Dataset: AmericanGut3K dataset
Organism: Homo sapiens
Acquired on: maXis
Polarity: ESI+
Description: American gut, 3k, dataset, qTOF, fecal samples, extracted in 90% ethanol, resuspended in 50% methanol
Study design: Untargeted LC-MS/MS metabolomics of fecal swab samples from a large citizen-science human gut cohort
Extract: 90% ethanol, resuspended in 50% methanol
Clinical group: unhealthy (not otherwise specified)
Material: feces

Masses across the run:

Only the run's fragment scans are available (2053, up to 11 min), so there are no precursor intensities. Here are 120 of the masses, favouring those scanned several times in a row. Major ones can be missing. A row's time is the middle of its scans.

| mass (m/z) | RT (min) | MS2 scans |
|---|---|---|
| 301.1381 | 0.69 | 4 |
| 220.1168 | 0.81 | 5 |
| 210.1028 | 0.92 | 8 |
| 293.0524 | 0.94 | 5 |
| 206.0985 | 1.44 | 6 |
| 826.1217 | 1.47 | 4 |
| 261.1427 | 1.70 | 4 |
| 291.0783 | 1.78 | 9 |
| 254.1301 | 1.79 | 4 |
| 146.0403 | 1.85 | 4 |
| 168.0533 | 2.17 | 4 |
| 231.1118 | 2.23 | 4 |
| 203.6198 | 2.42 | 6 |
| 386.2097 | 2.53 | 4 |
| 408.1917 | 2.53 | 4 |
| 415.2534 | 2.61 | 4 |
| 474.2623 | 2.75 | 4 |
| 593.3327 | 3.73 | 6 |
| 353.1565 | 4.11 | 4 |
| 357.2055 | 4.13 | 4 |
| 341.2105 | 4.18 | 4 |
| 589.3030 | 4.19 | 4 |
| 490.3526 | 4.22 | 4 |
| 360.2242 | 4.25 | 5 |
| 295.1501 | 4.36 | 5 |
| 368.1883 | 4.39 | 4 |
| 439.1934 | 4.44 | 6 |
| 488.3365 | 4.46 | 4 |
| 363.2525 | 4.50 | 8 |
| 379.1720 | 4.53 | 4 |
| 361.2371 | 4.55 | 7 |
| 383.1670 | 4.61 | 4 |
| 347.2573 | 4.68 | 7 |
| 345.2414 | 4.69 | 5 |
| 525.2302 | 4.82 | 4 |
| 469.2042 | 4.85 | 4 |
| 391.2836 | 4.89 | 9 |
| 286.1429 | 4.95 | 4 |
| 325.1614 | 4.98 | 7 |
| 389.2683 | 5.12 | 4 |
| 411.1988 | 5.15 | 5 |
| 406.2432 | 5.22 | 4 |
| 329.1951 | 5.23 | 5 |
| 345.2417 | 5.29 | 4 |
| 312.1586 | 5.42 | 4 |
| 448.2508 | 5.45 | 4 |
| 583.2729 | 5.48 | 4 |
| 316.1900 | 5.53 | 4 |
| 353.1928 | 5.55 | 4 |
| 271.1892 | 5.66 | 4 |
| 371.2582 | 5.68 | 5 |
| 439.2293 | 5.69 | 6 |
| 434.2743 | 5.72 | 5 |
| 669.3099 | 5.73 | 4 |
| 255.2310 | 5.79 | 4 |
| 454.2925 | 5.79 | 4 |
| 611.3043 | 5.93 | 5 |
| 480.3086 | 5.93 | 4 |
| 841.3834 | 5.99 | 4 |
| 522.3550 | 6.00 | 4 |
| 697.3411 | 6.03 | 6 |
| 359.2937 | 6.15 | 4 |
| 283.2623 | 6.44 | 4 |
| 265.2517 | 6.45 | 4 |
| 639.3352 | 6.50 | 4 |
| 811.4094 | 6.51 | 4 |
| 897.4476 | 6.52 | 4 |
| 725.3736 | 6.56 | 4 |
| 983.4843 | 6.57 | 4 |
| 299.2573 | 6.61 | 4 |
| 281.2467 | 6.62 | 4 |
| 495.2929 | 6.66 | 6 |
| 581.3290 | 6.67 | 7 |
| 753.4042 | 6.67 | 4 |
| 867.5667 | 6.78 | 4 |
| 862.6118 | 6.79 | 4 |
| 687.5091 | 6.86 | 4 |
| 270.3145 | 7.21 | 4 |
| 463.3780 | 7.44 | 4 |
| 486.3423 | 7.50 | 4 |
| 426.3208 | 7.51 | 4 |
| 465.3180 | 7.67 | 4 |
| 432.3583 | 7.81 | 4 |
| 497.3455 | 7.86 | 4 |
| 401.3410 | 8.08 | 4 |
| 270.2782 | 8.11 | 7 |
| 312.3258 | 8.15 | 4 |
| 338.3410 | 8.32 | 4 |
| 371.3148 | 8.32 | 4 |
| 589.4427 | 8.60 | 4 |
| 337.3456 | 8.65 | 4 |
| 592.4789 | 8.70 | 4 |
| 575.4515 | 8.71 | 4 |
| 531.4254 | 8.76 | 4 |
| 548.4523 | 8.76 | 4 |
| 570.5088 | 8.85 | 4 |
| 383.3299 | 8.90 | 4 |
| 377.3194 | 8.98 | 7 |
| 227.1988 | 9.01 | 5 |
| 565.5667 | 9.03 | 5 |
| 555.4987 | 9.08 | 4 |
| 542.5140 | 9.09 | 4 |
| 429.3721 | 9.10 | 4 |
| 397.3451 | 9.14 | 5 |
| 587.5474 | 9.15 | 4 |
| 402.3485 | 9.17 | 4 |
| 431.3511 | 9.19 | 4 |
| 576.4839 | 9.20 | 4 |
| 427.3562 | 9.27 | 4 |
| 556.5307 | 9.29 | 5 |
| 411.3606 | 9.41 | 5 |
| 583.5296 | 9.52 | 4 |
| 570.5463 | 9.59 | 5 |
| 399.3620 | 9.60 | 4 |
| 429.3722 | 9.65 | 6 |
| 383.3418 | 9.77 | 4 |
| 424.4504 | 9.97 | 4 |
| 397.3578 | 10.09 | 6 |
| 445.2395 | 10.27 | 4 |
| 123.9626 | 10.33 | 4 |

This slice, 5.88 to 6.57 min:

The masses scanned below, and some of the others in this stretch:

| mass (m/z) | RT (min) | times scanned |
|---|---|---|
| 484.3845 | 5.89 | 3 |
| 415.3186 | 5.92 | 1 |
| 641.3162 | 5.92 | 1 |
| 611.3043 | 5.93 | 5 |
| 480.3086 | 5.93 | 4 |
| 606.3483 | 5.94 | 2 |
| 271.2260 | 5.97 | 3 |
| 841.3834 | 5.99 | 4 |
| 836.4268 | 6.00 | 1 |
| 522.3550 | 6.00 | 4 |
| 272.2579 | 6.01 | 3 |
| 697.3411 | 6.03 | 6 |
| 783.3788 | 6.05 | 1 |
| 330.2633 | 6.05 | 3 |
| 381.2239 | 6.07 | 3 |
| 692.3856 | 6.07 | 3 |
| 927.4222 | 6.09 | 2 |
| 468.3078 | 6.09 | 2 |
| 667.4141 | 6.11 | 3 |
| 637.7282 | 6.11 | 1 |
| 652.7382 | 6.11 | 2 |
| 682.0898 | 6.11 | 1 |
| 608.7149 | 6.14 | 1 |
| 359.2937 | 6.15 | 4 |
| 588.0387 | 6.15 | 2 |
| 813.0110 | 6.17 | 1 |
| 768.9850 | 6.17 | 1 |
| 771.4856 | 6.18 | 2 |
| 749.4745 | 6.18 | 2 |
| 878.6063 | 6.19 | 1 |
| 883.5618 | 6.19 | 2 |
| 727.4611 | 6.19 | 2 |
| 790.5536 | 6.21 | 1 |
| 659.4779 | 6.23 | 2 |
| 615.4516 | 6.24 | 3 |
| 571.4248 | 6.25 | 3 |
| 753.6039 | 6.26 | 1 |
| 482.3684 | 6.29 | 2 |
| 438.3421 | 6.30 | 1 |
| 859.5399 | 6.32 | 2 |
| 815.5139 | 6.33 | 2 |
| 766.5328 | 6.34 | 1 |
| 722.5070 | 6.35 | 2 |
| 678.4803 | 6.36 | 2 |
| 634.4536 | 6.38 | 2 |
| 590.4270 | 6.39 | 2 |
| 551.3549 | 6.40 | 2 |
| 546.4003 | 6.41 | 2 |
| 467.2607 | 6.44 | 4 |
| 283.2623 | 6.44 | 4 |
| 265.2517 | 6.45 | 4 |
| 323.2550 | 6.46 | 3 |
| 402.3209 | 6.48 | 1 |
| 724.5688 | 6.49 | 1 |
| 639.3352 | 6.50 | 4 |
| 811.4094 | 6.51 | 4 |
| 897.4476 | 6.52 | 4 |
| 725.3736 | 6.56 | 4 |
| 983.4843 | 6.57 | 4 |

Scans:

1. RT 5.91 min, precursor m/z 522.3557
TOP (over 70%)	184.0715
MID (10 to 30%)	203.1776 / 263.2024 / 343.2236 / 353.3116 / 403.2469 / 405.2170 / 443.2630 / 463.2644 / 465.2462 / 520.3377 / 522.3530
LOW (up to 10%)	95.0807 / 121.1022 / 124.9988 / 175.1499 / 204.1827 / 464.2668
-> lysophosphatidylcholine; LPC 18:1; C26H52NO7P; [M+H]+.
Peak assignments:
  124.9988 C2H6O4P+
  184.0715 C5H15NO4P+
  203.1776 C15H23+
  522.3530 C26H53NO7P+ precursor

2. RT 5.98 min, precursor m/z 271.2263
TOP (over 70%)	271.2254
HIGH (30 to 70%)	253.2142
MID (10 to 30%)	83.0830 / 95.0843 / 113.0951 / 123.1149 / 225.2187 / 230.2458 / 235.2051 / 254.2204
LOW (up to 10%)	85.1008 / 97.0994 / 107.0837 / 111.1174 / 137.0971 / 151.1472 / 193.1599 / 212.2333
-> C16H31O3+; most likely C16H30O3 as [M+H]+. No structure assigned. Confidence 0.85.
Peak assignments:
  85.1008 C6H13+
  95.0843 C7H11+
  97.0994 C7H13+
  107.0837 C8H11+
  113.0951 C7H13O+
  123.1149 C9H15+
  151.1472 C11H19+
  225.2187 C15H29O+
  253.2142 C16H29O2+
  271.2254 C16H31O3+ precursor

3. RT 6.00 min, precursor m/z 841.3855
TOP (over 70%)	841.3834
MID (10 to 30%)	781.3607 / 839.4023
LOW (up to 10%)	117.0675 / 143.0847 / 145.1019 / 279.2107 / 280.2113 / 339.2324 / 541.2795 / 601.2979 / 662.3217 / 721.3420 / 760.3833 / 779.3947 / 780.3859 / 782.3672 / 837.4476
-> Ion formula probably C41H54N8NaO10+. This scan alone may not settle the call. Confidence 0.79.
Peak assignments:
  143.0847 C11H11+
  279.2107 C10H27N6O3+
  280.2113 C14H26N5O+
  841.3834 C41H54N8NaO10+ precursor

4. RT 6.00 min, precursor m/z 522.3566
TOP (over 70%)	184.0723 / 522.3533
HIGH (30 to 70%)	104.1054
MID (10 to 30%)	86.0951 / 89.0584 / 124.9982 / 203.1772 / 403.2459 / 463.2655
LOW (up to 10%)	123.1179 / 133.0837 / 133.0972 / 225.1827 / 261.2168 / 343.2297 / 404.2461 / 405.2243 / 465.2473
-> lysophosphatidylcholine; LPC 18:1; C26H52NO7P; [M+H]+.
Peak assignments:
  86.0951 C5H12N+
  104.1054 C5H14NO+
  124.9982 C2H6O4P+
  184.0723 C5H15NO4P+
  203.1772 C15H23+
  225.1827 C14H25O2+
  522.3533 C26H53NO7P+ precursor

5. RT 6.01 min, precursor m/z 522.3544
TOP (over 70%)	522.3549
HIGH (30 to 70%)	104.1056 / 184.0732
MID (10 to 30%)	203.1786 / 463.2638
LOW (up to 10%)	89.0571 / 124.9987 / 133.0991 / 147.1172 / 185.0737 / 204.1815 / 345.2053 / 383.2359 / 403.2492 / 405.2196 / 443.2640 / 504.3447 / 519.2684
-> [M+H]+ of LPC 18:1, C26H52NO7P (rule-based lipid annotation).
Peak assignments:
  104.1056 C5H14NO+
  124.9987 C2H6O4P+
  133.0991 C10H13+
  203.1786 C15H23+
  522.3549 C26H53NO7P+ precursor

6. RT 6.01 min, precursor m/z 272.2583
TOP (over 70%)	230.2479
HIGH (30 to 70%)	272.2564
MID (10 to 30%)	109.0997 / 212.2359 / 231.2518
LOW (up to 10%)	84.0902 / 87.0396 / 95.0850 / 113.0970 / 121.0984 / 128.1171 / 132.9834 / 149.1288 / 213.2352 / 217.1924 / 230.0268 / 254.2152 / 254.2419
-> Ion formula C16H34NO2+; adduct and structure open. This scan alone may not settle the call.

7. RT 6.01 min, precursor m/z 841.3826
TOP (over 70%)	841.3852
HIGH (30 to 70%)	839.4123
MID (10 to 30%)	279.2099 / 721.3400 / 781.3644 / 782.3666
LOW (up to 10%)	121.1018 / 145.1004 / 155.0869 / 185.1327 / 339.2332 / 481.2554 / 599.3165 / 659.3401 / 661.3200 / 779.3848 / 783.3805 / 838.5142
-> Fragments with one fitting formula: 145.1004 C11H13+. Formula: undetermined. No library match.

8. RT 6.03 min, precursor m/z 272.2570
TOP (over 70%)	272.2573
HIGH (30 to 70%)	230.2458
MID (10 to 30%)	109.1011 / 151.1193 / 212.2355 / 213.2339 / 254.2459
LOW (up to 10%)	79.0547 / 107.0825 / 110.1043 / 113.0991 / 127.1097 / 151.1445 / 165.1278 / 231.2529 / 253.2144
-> Ion formula C16H34NO2+; adduct and structure open. Confidence 0.99.
Peak assignments:
  109.1011 C8H13+
  127.1097 C8H15O+
  212.2355 C14H30N+
  230.2458 C14H32NO+
  254.2459 C16H32NO+
  272.2573 C16H34NO2+ precursor

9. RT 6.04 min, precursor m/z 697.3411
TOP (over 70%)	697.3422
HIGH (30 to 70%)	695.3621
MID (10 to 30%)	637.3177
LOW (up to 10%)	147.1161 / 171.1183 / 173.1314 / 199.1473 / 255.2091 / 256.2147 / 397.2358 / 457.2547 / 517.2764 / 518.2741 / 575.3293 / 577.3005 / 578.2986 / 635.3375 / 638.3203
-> Losses from the precursor: C2H4O2 to 637.3177, C6H12O6 to 517.2764. Fragments with one fitting formula: 173.1314 C13H17+, 147.1161 C11H15+. Formula: undetermined. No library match.

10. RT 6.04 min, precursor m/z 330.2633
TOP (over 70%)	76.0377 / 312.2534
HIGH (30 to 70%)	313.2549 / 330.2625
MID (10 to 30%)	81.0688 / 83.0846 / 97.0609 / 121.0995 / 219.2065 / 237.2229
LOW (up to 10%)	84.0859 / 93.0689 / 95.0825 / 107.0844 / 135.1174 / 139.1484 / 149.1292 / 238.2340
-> Ion formula C18H36NO4+; adduct and structure open. This scan alone may not settle the call.

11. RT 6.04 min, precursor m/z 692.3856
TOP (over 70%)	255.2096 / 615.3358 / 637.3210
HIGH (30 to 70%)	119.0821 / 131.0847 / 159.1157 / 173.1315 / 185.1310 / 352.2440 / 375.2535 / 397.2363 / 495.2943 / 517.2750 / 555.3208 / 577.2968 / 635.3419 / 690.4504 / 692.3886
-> Ion formula probably C33H58NO14+. This scan alone may not settle the call. Confidence 0.78.
Peak assignments:
  131.0847 C10H11+
  159.1157 C12H15+
  173.1315 C13H17+
  185.1310 C14H17+
  255.2096 C19H27+
  352.2440 C20H34NO4+
  375.2535 C26H33NO+•
  495.2943 C30H41NO5+•
  577.2968 C31H45O10+
  615.3358 C31H51O12+
  635.3419 C30H53NO13+•
  637.3210 C29H51NO14+•

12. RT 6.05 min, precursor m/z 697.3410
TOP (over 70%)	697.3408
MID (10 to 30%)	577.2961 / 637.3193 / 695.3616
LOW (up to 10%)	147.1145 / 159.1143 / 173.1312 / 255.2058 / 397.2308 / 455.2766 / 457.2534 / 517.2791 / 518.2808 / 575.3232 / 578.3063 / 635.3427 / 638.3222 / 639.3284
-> Losses from the precursor: C2H4O2 to 637.3193. Fragments with one fitting formula: 173.1312 C13H17+. Formula: undetermined. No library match.

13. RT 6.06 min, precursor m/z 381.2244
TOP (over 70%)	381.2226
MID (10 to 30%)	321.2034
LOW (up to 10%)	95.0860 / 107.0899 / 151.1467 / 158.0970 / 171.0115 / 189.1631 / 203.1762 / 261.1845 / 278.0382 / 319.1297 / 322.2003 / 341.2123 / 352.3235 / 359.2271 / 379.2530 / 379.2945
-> Ion formula probably C19H34NaO6+. This scan alone may not settle the call.

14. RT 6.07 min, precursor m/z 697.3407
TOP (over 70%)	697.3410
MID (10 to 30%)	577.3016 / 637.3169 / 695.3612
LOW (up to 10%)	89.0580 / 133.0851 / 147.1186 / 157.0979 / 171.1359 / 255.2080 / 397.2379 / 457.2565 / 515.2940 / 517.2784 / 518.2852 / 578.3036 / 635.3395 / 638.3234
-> Losses from the precursor: C2H4O2 to 637.3169. Fragments with one fitting formula: 133.0851 C6H13O3+, 89.0580 C4H9O2+. Often a marker: 133.0851 (polyethylene glycol unit); isomers are possible. Formula: undetermined. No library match.

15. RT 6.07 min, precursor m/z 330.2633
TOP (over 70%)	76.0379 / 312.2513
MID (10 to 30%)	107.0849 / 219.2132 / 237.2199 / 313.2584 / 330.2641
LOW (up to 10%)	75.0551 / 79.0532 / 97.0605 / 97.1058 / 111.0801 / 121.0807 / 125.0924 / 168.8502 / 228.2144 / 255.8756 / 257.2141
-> Formula C18H35NO4, ion [M+H]+. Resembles 3-hydroxyhexadecanoyl glycine (CCCCCCCCCCCCCC(O)CC(=O)NCC(=O)O) but not peak for peak; possibly an isomer. The spectrum does not place double bonds or branches.
Peak assignments:
  76.0379 C2H6NO2+
  79.0532 C6H7+
  107.0849 C8H11+
  111.0801 C7H11O+
  237.2199 C16H29O+
  312.2513 C18H34NO3+
  330.2641 C18H36NO4+ precursor

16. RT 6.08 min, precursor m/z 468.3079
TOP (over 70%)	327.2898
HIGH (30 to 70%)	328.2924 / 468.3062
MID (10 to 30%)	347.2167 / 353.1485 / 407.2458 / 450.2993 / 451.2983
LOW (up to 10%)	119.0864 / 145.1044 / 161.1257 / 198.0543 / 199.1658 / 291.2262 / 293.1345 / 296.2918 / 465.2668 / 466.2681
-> Ion formula C22H47NO7P+; adduct and structure open.

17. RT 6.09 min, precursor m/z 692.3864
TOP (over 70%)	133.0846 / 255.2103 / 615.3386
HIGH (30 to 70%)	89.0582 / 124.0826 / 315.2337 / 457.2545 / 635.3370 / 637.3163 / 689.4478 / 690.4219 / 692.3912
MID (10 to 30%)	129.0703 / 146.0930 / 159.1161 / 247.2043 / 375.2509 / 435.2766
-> Ion formula probably C33H58NO14+. This scan alone may not settle the call.

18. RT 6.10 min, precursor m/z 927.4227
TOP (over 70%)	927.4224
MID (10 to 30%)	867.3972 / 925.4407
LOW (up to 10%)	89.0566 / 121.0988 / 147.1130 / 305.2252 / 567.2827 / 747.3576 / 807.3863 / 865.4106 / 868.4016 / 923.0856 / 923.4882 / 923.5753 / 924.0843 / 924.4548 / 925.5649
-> Losses from the precursor: C2H4O2 to 867.3972, C6H12O6 to 747.3576. Formula: undetermined. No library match.

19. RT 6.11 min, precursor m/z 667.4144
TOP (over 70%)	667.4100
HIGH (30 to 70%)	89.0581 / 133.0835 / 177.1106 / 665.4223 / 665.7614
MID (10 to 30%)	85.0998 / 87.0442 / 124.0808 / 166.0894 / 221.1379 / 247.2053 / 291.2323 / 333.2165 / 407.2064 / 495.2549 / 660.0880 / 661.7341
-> Fragments with one fitting formula: 89.0581 C4H9O2+, 87.0442 C4H7O2+, 85.0998 C6H13+. Often a marker: 89.0581 (polyethylene glycol unit); isomers are possible. Formula: undetermined. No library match.

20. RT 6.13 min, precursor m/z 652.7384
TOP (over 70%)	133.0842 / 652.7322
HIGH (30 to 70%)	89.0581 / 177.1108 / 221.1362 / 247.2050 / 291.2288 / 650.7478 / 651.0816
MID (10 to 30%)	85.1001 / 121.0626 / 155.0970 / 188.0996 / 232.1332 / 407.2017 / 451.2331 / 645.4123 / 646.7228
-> Fragments with one fitting formula: 89.0581 C4H9O2+, 85.1001 C6H13+. Often a marker: 89.0581 (polyethylene glycol unit); isomers are possible. Formula: undetermined. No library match.

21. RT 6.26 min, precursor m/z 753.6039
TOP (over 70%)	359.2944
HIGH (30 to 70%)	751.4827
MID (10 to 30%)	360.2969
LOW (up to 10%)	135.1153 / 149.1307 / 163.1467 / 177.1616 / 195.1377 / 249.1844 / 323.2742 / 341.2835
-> Fragments with one fitting formula: 149.1307 C11H17+, 135.1153 C10H15+. Formula: undetermined. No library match.

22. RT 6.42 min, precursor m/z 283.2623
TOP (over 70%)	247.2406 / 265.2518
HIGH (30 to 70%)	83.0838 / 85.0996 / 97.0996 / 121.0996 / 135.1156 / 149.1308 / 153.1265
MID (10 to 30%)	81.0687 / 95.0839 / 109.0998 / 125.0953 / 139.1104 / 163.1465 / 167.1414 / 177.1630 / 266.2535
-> Ion formula C18H35O2+; adduct and structure open. Confidence 1.00.
Peak assignments:
  81.0687 C6H9+
  83.0838 C6H11+
  85.0996 C6H13+
  95.0839 C7H11+
  97.0996 C7H13+
  109.0998 C8H13+
  121.0996 C9H13+
  125.0953 C8H13O+
  135.1156 C10H15+
  139.1104 C9H15O+
  149.1308 C11H17+
  153.1265 C10H17O+
  167.1414 C11H19O+
  247.2406 C18H31+
  265.2518 C18H33O+

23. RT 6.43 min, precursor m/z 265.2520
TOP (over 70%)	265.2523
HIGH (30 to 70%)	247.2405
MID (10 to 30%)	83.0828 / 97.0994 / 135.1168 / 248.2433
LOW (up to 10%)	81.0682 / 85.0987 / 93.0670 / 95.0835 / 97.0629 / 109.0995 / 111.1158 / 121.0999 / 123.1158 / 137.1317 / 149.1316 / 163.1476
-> Losses from the precursor: H2O to 247.2405. Fragments with one fitting formula: 163.1476 C12H19+, 149.1316 C11H17+, 137.1317 C10H17+, 123.1158 C9H15+, 121.0999 C9H13+, 111.1158 C8H15+, 109.0995 C8H13+, 97.0994 C7H13+. Formula: undetermined. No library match.

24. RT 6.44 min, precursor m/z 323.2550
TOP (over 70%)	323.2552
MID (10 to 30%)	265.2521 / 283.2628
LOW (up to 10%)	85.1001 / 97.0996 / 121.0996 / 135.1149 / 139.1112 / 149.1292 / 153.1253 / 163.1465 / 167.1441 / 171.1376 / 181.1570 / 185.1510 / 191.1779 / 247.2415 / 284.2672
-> Fragments with one fitting formula: 163.1465 C12H19+, 135.1149 C10H15+, 121.0996 C9H13+, 97.0996 C7H13+, 85.1001 C6H13+. Formula: undetermined. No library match.

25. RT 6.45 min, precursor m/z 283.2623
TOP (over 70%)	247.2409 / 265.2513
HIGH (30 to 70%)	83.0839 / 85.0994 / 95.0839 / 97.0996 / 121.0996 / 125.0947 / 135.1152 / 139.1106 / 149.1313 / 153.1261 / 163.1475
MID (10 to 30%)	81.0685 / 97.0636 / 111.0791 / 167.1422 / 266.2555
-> Ion formula C18H35O2+; adduct and structure open. Confidence 1.00.
Peak assignments:
  81.0685 C6H9+
  83.0839 C6H11+
  85.0994 C6H13+
  95.0839 C7H11+
  97.0636 C6H9O+
  97.0996 C7H13+
  111.0791 C7H11O+
  121.0996 C9H13+
  125.0947 C8H13O+
  135.1152 C10H15+
  139.1106 C9H15O+
  149.1313 C11H17+
  153.1261 C10H17O+
  167.1422 C11H19O+
  247.2409 C18H31+
  265.2513 C18H33O+

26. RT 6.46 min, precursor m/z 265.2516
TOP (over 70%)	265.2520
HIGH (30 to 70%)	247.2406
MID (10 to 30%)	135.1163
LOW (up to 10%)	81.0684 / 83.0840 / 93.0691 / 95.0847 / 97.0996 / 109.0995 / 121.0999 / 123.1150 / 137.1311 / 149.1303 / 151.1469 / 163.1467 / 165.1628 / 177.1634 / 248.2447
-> Ion formula C18H33O+; adduct and structure open. Confidence 1.00.
Peak assignments:
  81.0684 C6H9+
  83.0840 C6H11+
  93.0691 C7H9+
  95.0847 C7H11+
  97.0996 C7H13+
  109.0995 C8H13+
  121.0999 C9H13+
  123.1150 C9H15+
  135.1163 C10H15+
  137.1311 C10H17+
  149.1303 C11H17+
  151.1469 C11H19+
  163.1467 C12H19+
  165.1628 C12H21+
  247.2406 C18H31+
  265.2520 C18H33O+ precursor

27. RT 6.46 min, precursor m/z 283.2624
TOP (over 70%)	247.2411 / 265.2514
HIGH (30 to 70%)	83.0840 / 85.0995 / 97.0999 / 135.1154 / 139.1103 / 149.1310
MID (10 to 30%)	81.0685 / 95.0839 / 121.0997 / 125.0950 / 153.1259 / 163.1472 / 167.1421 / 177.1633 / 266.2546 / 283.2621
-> Ion formula C18H35O2+; adduct and structure open. Confidence 1.00.
Peak assignments:
  81.0685 C6H9+
  83.0840 C6H11+
  85.0995 C6H13+
  95.0839 C7H11+
  97.0999 C7H13+
  121.0997 C9H13+
  125.0950 C8H13O+
  135.1154 C10H15+
  139.1103 C9H15O+
  149.1310 C11H17+
  153.1259 C10H17O+
  167.1421 C11H19O+
  247.2411 C18H31+
  265.2514 C18H33O+
  283.2621 C18H35O2+ precursor

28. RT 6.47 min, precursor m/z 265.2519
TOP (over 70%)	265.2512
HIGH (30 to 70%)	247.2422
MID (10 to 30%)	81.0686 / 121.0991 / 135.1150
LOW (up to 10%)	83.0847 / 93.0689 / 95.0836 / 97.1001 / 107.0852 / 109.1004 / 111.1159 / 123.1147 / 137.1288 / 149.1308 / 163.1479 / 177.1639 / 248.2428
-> Ion formula C18H33O+; adduct and structure open. Confidence 1.00. Likely class: Fatty Acyls.
Peak assignments:
  81.0686 C6H9+
  83.0847 C6H11+
  93.0689 C7H9+
  97.1001 C7H13+
  107.0852 C8H11+
  109.1004 C8H13+
  111.1159 C8H15+
  121.0991 C9H13+
  123.1147 C9H15+
  135.1150 C10H15+
  149.1308 C11H17+
  265.2512 C18H33O+ precursor

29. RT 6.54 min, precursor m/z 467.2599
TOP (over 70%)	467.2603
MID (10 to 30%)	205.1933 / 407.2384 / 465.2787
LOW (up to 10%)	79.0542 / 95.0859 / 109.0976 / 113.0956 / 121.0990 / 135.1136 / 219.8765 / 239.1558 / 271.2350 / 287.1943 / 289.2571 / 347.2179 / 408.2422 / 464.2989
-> Ion formula probably C23H40NaO8+. Confidence 0.83.
Peak assignments:
  79.0542 C6H7+
  113.0956 C7H13O+
  205.1933 C15H25+
  287.1943 C17H28NaO2+
  467.2603 C23H40NaO8+ precursor

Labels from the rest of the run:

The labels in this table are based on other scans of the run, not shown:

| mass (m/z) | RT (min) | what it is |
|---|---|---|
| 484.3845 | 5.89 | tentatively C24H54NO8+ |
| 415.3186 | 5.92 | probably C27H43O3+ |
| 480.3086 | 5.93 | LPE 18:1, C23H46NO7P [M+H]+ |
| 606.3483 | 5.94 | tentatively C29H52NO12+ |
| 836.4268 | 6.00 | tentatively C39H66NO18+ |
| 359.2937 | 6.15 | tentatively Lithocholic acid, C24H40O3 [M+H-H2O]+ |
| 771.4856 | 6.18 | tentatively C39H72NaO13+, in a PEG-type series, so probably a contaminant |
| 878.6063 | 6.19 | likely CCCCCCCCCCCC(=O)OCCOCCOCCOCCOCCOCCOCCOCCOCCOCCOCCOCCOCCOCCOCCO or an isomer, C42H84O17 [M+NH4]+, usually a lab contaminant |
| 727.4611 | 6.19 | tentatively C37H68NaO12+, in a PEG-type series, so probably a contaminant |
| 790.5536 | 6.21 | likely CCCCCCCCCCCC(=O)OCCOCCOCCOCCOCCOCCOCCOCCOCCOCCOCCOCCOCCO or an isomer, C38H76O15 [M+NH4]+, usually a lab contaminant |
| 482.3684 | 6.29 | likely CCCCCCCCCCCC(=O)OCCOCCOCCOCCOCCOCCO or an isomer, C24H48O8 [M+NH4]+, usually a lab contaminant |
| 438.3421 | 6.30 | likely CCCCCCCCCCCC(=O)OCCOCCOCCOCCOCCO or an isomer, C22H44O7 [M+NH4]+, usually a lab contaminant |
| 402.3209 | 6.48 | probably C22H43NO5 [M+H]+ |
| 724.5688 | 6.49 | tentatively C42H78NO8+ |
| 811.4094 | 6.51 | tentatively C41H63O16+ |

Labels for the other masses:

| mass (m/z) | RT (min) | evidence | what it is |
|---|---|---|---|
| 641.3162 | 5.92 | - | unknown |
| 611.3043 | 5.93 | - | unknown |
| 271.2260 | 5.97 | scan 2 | probably C16H30O3 [M+H]+ |
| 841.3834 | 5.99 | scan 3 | tentatively C41H54N8NaO10+ |
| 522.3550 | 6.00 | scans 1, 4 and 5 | LPC 18:1, C26H52NO7P [M+H]+ |
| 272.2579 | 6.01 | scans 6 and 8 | probably C16H34NO2+ |
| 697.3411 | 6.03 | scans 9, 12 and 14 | unknown |
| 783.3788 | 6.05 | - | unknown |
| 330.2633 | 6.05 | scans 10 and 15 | tentatively 3-hydroxyhexadecanoyl glycine or an isomer, C18H35NO4 [M+H]+ |
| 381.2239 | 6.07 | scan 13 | tentatively C19H34NaO6+ |
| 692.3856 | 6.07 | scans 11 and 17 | tentatively C33H58NO14+ |
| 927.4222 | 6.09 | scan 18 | unknown |
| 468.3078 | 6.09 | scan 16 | probably C22H47NO7P+ |
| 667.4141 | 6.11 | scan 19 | unknown |
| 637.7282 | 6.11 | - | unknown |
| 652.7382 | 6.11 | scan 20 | unknown |
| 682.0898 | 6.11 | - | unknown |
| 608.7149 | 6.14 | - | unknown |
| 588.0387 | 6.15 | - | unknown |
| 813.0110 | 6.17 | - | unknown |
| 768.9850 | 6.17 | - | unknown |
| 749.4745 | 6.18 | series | likely an ethoxylated polymer, one of a series 44.026 Da apart in neutral mass |
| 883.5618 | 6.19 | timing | probably [M+Na]+ of the molecule that gives 878.6063 (C42H84O17), usually a lab contaminant |
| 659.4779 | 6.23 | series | likely an ethoxylated polymer, one of a series 44.026 Da apart in neutral mass |
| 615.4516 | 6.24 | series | likely an ethoxylated polymer, one of a series 44.026 Da apart in neutral mass |
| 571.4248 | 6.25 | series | likely an ethoxylated polymer, one of a series 44.026 Da apart in neutral mass |
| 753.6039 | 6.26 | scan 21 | unknown |
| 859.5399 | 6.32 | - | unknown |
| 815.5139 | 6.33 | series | likely an ethoxylated polymer, one of a series 44.026 Da apart in neutral mass |
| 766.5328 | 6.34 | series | likely an ethoxylated polymer, one of a series 44.026 Da apart in neutral mass |
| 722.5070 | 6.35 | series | likely an ethoxylated polymer, one of a series 44.026 Da apart in neutral mass |
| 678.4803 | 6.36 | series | likely an ethoxylated polymer, one of a series 44.026 Da apart in neutral mass |
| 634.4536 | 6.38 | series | likely an ethoxylated polymer, one of a series 44.026 Da apart in neutral mass |
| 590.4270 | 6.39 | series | likely an ethoxylated polymer, one of a series 44.026 Da apart in neutral mass |
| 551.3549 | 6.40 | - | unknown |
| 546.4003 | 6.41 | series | likely an ethoxylated polymer, one of a series 44.026 Da apart in neutral mass |
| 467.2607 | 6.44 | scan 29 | tentatively C23H40NaO8+ |
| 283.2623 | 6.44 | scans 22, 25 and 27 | C18H35O2+ |
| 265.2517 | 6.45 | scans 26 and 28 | C18H33O+ |
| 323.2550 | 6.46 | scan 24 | unknown |
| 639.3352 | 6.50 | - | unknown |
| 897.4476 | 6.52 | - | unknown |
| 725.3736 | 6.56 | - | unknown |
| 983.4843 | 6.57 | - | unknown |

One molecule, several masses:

- At 6.19 min, 2 masses probably come from one molecule, likely CCCCCCCCCCCC(=O)OCCOCCOCCOCCOCCOCCOCCOCCOCCOCCOCCOCCOCCOCCOCCO or an isomer (C42H84O17), usually a lab contaminant: 878.6063 [M+NH4]+ and 883.5618 [M+Na]+.